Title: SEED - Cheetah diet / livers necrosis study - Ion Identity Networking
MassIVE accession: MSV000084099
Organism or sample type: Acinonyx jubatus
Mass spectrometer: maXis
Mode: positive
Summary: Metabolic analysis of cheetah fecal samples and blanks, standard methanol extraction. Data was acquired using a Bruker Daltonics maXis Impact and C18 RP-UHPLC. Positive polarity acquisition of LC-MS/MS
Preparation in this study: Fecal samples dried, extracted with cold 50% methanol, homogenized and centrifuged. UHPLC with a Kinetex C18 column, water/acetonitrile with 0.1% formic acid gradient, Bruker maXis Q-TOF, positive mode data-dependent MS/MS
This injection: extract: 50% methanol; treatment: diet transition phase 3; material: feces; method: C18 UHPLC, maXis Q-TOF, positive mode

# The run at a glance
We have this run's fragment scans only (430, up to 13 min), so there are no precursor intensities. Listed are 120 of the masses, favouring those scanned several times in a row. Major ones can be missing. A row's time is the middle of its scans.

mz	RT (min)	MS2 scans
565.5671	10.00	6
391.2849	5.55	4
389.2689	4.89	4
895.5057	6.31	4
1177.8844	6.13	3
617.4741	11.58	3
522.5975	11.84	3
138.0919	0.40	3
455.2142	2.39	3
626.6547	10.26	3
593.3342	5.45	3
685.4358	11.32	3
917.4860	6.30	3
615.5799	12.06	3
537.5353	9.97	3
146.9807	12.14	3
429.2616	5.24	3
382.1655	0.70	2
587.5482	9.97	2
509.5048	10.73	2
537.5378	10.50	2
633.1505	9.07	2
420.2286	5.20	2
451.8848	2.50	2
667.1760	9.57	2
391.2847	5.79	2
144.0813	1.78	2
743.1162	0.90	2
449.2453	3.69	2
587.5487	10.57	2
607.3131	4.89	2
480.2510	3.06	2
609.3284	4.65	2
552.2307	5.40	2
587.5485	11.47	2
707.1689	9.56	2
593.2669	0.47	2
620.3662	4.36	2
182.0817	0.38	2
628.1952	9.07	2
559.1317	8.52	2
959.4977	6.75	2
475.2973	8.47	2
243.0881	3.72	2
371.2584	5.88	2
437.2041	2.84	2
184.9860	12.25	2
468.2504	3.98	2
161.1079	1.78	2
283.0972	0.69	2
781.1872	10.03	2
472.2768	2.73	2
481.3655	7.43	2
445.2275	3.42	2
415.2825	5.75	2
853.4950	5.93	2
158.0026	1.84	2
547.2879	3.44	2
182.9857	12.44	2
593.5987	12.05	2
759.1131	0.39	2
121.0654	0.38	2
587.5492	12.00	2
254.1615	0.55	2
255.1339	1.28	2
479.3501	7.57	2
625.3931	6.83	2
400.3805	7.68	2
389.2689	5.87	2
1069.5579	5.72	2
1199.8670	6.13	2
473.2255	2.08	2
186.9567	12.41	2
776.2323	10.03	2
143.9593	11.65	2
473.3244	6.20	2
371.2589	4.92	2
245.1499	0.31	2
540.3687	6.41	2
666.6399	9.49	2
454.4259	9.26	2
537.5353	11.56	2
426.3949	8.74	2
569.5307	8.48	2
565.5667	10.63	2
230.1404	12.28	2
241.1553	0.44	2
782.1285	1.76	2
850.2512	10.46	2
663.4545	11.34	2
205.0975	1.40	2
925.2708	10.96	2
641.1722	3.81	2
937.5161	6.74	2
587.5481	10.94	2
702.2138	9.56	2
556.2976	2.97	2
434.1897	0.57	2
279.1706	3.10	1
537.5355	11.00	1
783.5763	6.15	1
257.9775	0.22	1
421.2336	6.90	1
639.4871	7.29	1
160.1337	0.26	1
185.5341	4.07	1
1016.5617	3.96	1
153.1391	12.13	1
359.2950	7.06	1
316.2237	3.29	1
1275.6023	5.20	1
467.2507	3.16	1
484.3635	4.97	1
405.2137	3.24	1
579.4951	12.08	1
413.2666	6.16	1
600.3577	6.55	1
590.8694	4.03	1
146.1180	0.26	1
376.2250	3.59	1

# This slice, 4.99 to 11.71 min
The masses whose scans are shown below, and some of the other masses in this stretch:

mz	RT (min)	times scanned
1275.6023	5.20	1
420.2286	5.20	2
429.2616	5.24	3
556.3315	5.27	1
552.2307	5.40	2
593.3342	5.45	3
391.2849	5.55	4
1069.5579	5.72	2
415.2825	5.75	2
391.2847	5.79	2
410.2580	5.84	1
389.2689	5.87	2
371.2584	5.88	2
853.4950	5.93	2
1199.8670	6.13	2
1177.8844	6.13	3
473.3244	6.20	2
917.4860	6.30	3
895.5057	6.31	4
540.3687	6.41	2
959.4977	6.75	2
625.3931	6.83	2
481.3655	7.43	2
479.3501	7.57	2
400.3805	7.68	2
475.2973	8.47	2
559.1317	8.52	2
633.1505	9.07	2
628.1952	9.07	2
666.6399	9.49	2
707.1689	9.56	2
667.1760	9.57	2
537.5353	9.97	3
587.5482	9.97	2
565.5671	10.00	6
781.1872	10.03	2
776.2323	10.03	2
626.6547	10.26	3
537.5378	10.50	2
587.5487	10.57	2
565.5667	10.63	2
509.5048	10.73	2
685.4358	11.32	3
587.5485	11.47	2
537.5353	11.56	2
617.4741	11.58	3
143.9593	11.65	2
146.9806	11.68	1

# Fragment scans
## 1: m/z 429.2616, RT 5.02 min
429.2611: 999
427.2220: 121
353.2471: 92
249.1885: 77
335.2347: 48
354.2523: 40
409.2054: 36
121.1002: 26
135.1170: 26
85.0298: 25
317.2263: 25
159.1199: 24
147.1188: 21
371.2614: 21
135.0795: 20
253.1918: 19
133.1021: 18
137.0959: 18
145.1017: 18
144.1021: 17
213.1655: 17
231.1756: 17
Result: Best ion formula, uncertain: C24H38NaO5+.

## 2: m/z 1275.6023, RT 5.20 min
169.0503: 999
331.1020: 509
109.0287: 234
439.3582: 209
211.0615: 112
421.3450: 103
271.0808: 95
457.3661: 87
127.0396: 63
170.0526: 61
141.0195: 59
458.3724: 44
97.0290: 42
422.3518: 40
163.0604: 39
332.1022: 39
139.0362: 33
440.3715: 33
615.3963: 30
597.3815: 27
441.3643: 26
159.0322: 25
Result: [M+H]+ of C61H94O28; probably Soyasaponin Af, CC(=O)OCC1OC(OC2C(O)COC(OC3C(O)C(C)(C)CC4C5=CCC6C7(C)CCC(OC8OC(C(=O)O)C(O)C(O)C8OC8OC(CO)C(O)C(O)C8O)C(C)(CO)C7CCC6(C)C5(C)CCC43C)C2O)C(OC(C)=O)C(OC(C)=O)C1OC(C)=O or a near isomer. Class: Organooxygen compounds.
Assigned peaks: 439.3582 = C30H47O2+; 331.1020 = C14H19O9+; 211.0615 = C10H11O5+; 169.0503 = C8H9O4+; 141.0195 = C6H5O4+; 127.0396 = C6H7O3+; 109.0287 = C6H5O2+; 97.0290 = C5H5O2+

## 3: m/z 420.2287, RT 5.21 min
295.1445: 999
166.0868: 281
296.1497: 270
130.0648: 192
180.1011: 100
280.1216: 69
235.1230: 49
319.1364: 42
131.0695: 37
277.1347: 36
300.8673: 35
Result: Best ion formula, uncertain: C25H30N3O3+.
Assigned peaks: 295.1445 = C18H19N2O2+; 235.1230 = C16H15N2+; 166.0868 = C9H12NO2+; 130.0648 = C9H8N+

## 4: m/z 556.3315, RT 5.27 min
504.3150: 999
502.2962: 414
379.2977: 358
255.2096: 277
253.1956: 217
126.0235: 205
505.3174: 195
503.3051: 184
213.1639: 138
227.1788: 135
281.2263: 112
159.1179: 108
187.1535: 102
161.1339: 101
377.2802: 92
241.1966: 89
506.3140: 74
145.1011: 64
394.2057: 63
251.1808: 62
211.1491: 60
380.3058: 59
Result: Ion formula C29H50NO7S+; adduct and structure open.

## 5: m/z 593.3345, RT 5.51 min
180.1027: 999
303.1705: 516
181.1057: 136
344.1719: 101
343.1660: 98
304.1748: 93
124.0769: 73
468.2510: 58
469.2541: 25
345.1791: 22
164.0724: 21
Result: [M+H]+ of C33H44N4O6; best candidate, uncertain: Urobilinogen, CCC1=C(C)C(Cc2[nH]c(Cc3[nH]c(CC4NC(=O)C(C)=C4CC)c(C)c3CCC(=O)O)c(CCC(=O)O)c2C)NC1=O. Class: Tetrapyrroles and derivatives.
Assigned peaks: 468.2510 = C26H34N3O5+; 343.1660 = C19H23N2O4+; 303.1705 = C17H23N2O3+; 180.1027 = C10H14NO2+; 124.0769 = C7H10NO+
Ranked candidates for C33H44N4O6 [M+H]+: Urobilinogen, CCC1=C(C)C(Cc2[nH]c(Cc3[nH]c(CC4NC(=O)C(C)=C4CC)c(C)c3CCC(=O)O)c(CCC(=O)O)c2C)NC1=O, p=0.65; CCC1=C(C)C(Cc2[nH]c(Cc3[nH]c(CC4NC(=O)C(CC)=C4C)c(C)c3CCC(=O)O)c(CCC(=O)O)c2C)NC1=O, p=0.06; not listed, p=0.29

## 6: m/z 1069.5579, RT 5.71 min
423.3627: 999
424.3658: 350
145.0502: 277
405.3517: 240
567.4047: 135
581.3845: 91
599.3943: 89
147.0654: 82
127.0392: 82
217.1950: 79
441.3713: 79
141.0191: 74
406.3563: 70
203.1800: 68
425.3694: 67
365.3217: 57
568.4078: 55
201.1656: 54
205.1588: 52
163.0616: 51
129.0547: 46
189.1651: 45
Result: [M+H]+ of C54H84O21; probably Soyasaponin bg, CC1=C(O)C(=O)CC(OC2CC(C)(C)CC3C4=CCC5C6(C)CCC(OC7OC(C(=O)O)C(O)C(O)C7OC7OC(CO)C(O)C(O)C7OC7OC(C)C(O)C(O)C7O)C(C)(CO)C6CCC5(C)C4(C)CCC23C)O1 or a near isomer.
Assigned peaks: 599.3943 = C36H55O7+; 423.3627 = C30H47O+; 405.3517 = C30H45+; 365.3217 = C27H41+; 217.1950 = C16H25+; 205.1588 = C14H21O+; 203.1800 = C15H23+; 189.1651 = C14H21+; 163.0616 = C6H11O5+; 147.0654 = C6H11O4+; 145.0502 = C6H9O4+; 141.0191 = C6H5O4+; 129.0547 = C6H9O3+; 127.0392 = C6H7O3+

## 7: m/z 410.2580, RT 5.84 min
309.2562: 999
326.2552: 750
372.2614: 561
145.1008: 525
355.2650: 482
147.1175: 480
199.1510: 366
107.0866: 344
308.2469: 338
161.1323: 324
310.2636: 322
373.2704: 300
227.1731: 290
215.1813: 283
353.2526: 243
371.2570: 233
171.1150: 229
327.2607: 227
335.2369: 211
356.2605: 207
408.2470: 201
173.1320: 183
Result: By mass alone: 147.1175 C11H15+.

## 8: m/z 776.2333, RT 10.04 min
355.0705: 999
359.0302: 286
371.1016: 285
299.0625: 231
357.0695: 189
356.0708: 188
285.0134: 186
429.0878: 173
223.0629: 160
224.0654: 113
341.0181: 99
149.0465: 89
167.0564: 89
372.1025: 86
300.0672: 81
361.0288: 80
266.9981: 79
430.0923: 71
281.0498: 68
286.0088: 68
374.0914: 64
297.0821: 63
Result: Likely siloxane background ion.

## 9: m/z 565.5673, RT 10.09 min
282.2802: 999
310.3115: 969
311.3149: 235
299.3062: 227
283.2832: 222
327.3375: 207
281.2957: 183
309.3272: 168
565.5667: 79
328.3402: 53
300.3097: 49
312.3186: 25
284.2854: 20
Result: [M+H]+ of C36H72N2O2; probably N-[2-(hexadecanoylamino)ethyl]octadecanamide, CCCCCCCCCCCCCCCCCC(=O)NCCNC(=O)CCCCCCCCCCCCCCC or a near isomer. Class: Fatty Acyls.
Assigned peaks: 565.5667 = precursor; 327.3375 = C20H43N2O+; 310.3115 = C20H40NO+; 309.3272 = C20H41N2+; 299.3062 = C18H39N2O+; 282.2802 = C18H36NO+; 281.2957 = C18H37N2+

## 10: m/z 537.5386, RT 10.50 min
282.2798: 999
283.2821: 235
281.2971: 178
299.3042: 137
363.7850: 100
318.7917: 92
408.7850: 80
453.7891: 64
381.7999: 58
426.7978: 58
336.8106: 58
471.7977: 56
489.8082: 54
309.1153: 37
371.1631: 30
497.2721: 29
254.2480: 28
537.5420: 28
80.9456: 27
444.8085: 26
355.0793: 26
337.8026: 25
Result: Tentatively N-[2-(hexadecanoylamino)ethyl]hexadecanamide, CCCCCCCCCCCCCCCC(=O)NCCNC(=O)CCCCCCCCCCCCCCC or a related isomer (C34H68N2O2, [M+H]+). Class: Fatty Acyls.
Assigned peaks: 537.5420 = precursor; 282.2798 = C18H36NO+; 281.2971 = C18H37N2+

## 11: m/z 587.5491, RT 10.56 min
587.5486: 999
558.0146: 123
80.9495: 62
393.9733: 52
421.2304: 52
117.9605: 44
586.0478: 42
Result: Ion formula C36H72N2NaO2+; adduct and structure open. Another ion of the same compound would help confirm this.

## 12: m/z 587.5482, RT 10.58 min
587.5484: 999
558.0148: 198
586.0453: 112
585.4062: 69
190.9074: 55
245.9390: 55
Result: Ion formula C36H72N2NaO2+; adduct and structure open. Another ion of the same compound would help confirm this.

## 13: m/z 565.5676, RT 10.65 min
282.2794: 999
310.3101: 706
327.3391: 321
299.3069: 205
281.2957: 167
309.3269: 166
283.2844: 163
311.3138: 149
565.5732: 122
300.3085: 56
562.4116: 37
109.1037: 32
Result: [M+H]+ of C36H72N2O2; probably N-[2-(hexadecanoylamino)ethyl]octadecanamide, CCCCCCCCCCCCCCCCCC(=O)NCCNC(=O)CCCCCCCCCCCCCCC or a near isomer. Class: Fatty Acyls.
Assigned peaks: 565.5732 = precursor; 327.3391 = C20H43N2O+; 309.3269 = C20H41N2+; 299.3069 = C18H39N2O+; 282.2794 = C18H36NO+; 281.2957 = C18H37N2+

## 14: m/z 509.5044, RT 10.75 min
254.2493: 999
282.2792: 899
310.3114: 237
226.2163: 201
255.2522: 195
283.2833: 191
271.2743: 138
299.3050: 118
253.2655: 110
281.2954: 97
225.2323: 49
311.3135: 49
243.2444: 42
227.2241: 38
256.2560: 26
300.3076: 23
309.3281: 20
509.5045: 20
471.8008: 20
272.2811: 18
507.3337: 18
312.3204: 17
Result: Tentatively N-[2-(tetradecanoylamino)ethyl]hexadecanamide, CCCCCCCCCCCCCCCC(=O)NCCNC(=O)CCCCCCCCCCCCC or a related isomer (C32H64N2O2, [M+H]+). Class: Fatty Acyls.
Assigned peaks: 509.5045 = precursor; 310.3114 = C20H40NO+; 282.2792 = C18H36NO+; 281.2954 = C18H37N2+; 271.2743 = C16H35N2O+; 254.2493 = C16H32NO+; 253.2655 = C16H33N2+; 243.2444 = C14H31N2O+; 225.2323 = C14H29N2+

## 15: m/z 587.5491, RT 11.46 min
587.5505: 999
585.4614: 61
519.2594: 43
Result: Likely inorganic or metal-containing ion. A better scan would help confirm this.

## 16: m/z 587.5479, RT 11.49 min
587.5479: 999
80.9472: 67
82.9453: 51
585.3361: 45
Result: Likely inorganic or metal-containing ion. A better scan would help confirm this.

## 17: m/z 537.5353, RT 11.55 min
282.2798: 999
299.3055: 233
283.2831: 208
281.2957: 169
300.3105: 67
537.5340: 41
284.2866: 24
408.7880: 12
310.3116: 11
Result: Tentatively N-[2-(hexadecanoylamino)ethyl]hexadecanamide, CCCCCCCCCCCCCCCC(=O)NCCNC(=O)CCCCCCCCCCCCCCC or a related isomer (C34H68N2O2, [M+H]+). Class: Fatty Acyls.
Assigned peaks: 537.5340 = precursor; 299.3055 = C18H39N2O+; 282.2798 = C18H36NO+; 281.2957 = C18H37N2+

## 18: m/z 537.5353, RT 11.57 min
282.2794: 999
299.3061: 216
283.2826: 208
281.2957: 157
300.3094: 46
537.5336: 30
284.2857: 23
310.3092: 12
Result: Tentatively N-[2-(hexadecanoylamino)ethyl]hexadecanamide, CCCCCCCCCCCCCCCC(=O)NCCNC(=O)CCCCCCCCCCCCCCC or a related isomer (C34H68N2O2, [M+H]+).
Assigned peaks: 537.5336 = precursor; 299.3061 = C18H39N2O+; 282.2794 = C18H36NO+; 281.2957 = C18H37N2+

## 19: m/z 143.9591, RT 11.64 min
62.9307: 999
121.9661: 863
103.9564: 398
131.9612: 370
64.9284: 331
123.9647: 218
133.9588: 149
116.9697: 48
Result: Likely inorganic or metal-containing ion.

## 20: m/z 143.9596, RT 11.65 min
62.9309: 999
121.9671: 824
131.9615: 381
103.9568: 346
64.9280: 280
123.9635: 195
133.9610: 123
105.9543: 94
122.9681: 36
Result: Likely inorganic or metal-containing ion.

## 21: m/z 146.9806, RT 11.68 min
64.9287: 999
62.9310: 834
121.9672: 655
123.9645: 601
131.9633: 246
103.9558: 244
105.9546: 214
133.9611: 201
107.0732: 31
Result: Likely inorganic or metal-containing ion.

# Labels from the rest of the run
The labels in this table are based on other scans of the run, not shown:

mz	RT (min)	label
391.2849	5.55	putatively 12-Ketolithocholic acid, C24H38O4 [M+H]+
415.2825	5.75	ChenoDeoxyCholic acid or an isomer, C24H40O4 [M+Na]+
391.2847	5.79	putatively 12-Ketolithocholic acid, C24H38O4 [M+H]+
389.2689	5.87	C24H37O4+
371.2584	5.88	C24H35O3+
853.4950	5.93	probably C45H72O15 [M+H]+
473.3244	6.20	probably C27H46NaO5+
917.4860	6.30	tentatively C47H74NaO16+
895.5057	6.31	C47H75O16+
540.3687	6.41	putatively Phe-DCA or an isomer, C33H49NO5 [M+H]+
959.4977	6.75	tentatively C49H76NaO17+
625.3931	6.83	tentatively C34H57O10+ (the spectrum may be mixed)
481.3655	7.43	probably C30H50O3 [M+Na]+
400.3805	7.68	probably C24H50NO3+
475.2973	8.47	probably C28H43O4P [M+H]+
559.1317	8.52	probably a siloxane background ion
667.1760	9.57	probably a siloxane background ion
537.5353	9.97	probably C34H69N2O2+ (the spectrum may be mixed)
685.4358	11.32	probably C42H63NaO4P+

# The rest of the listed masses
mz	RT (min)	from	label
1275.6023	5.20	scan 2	likely Soyasaponin Af or an isomer, C61H94O28 [M+H]+
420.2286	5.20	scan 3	tentatively C25H30N3O3+
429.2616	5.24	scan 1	tentatively C24H38NaO5+
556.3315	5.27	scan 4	probably C29H50NO7S+
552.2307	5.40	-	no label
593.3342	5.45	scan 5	tentatively Urobilinogen, C33H44N4O6 [M+H]+
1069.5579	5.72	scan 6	likely Soyasaponin bg or an isomer, C54H84O21 [M+H]+
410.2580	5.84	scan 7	no label
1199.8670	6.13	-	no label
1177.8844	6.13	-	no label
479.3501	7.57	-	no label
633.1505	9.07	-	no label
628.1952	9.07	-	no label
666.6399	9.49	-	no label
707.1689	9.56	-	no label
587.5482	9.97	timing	probably [M+Na]+ of the molecule that gives 565.5671 (likely N-[2-(hexadecanoylamino)ethyl]octadecanamide or an isomer), usually a lab contaminant
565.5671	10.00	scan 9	likely N-[2-(hexadecanoylamino)ethyl]octadecanamide or an isomer, C36H72N2O2 [M+H]+, usually a lab contaminant
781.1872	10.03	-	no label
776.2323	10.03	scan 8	probably a siloxane background ion
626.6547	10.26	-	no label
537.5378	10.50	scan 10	tentatively N-[2-(hexadecanoylamino)ethyl]hexadecanamide or an isomer, C34H68N2O2 [M+H]+, usually a lab contaminant
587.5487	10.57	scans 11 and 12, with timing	probably [M+Na]+ of the molecule that gives 565.5667 (likely N-[2-(hexadecanoylamino)ethyl]octadecanamide or an isomer), usually a lab contaminant
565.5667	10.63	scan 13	likely N-[2-(hexadecanoylamino)ethyl]octadecanamide or an isomer, C36H72N2O2 [M+H]+, usually a lab contaminant
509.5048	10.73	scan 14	tentatively N-[2-(tetradecanoylamino)ethyl]hexadecanamide or an isomer, C32H64N2O2 [M+H]+, usually a lab contaminant
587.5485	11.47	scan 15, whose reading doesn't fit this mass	no label
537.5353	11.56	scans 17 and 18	tentatively N-[2-(hexadecanoylamino)ethyl]hexadecanamide or an isomer, C34H68N2O2 [M+H]+, usually a lab contaminant
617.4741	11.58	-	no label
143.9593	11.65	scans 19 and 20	probably an inorganic or metal-containing ion
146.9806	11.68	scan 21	probably an inorganic or metal-containing ion

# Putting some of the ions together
- At 10.00 min, 2 masses probably come from one molecule, likely N-[2-(hexadecanoylamino)ethyl]octadecanamide or an isomer (C36H72N2O2), usually a lab contaminant: 565.5671 [M+H]+ and 587.5482 [M+Na]+.
- At 10.63 min, 2 masses probably come from one molecule, likely N-[2-(hexadecanoylamino)ethyl]octadecanamide or an isomer (C36H72N2O2), usually a lab contaminant: 565.5667 [M+H]+ and 587.5487 [M+Na]+.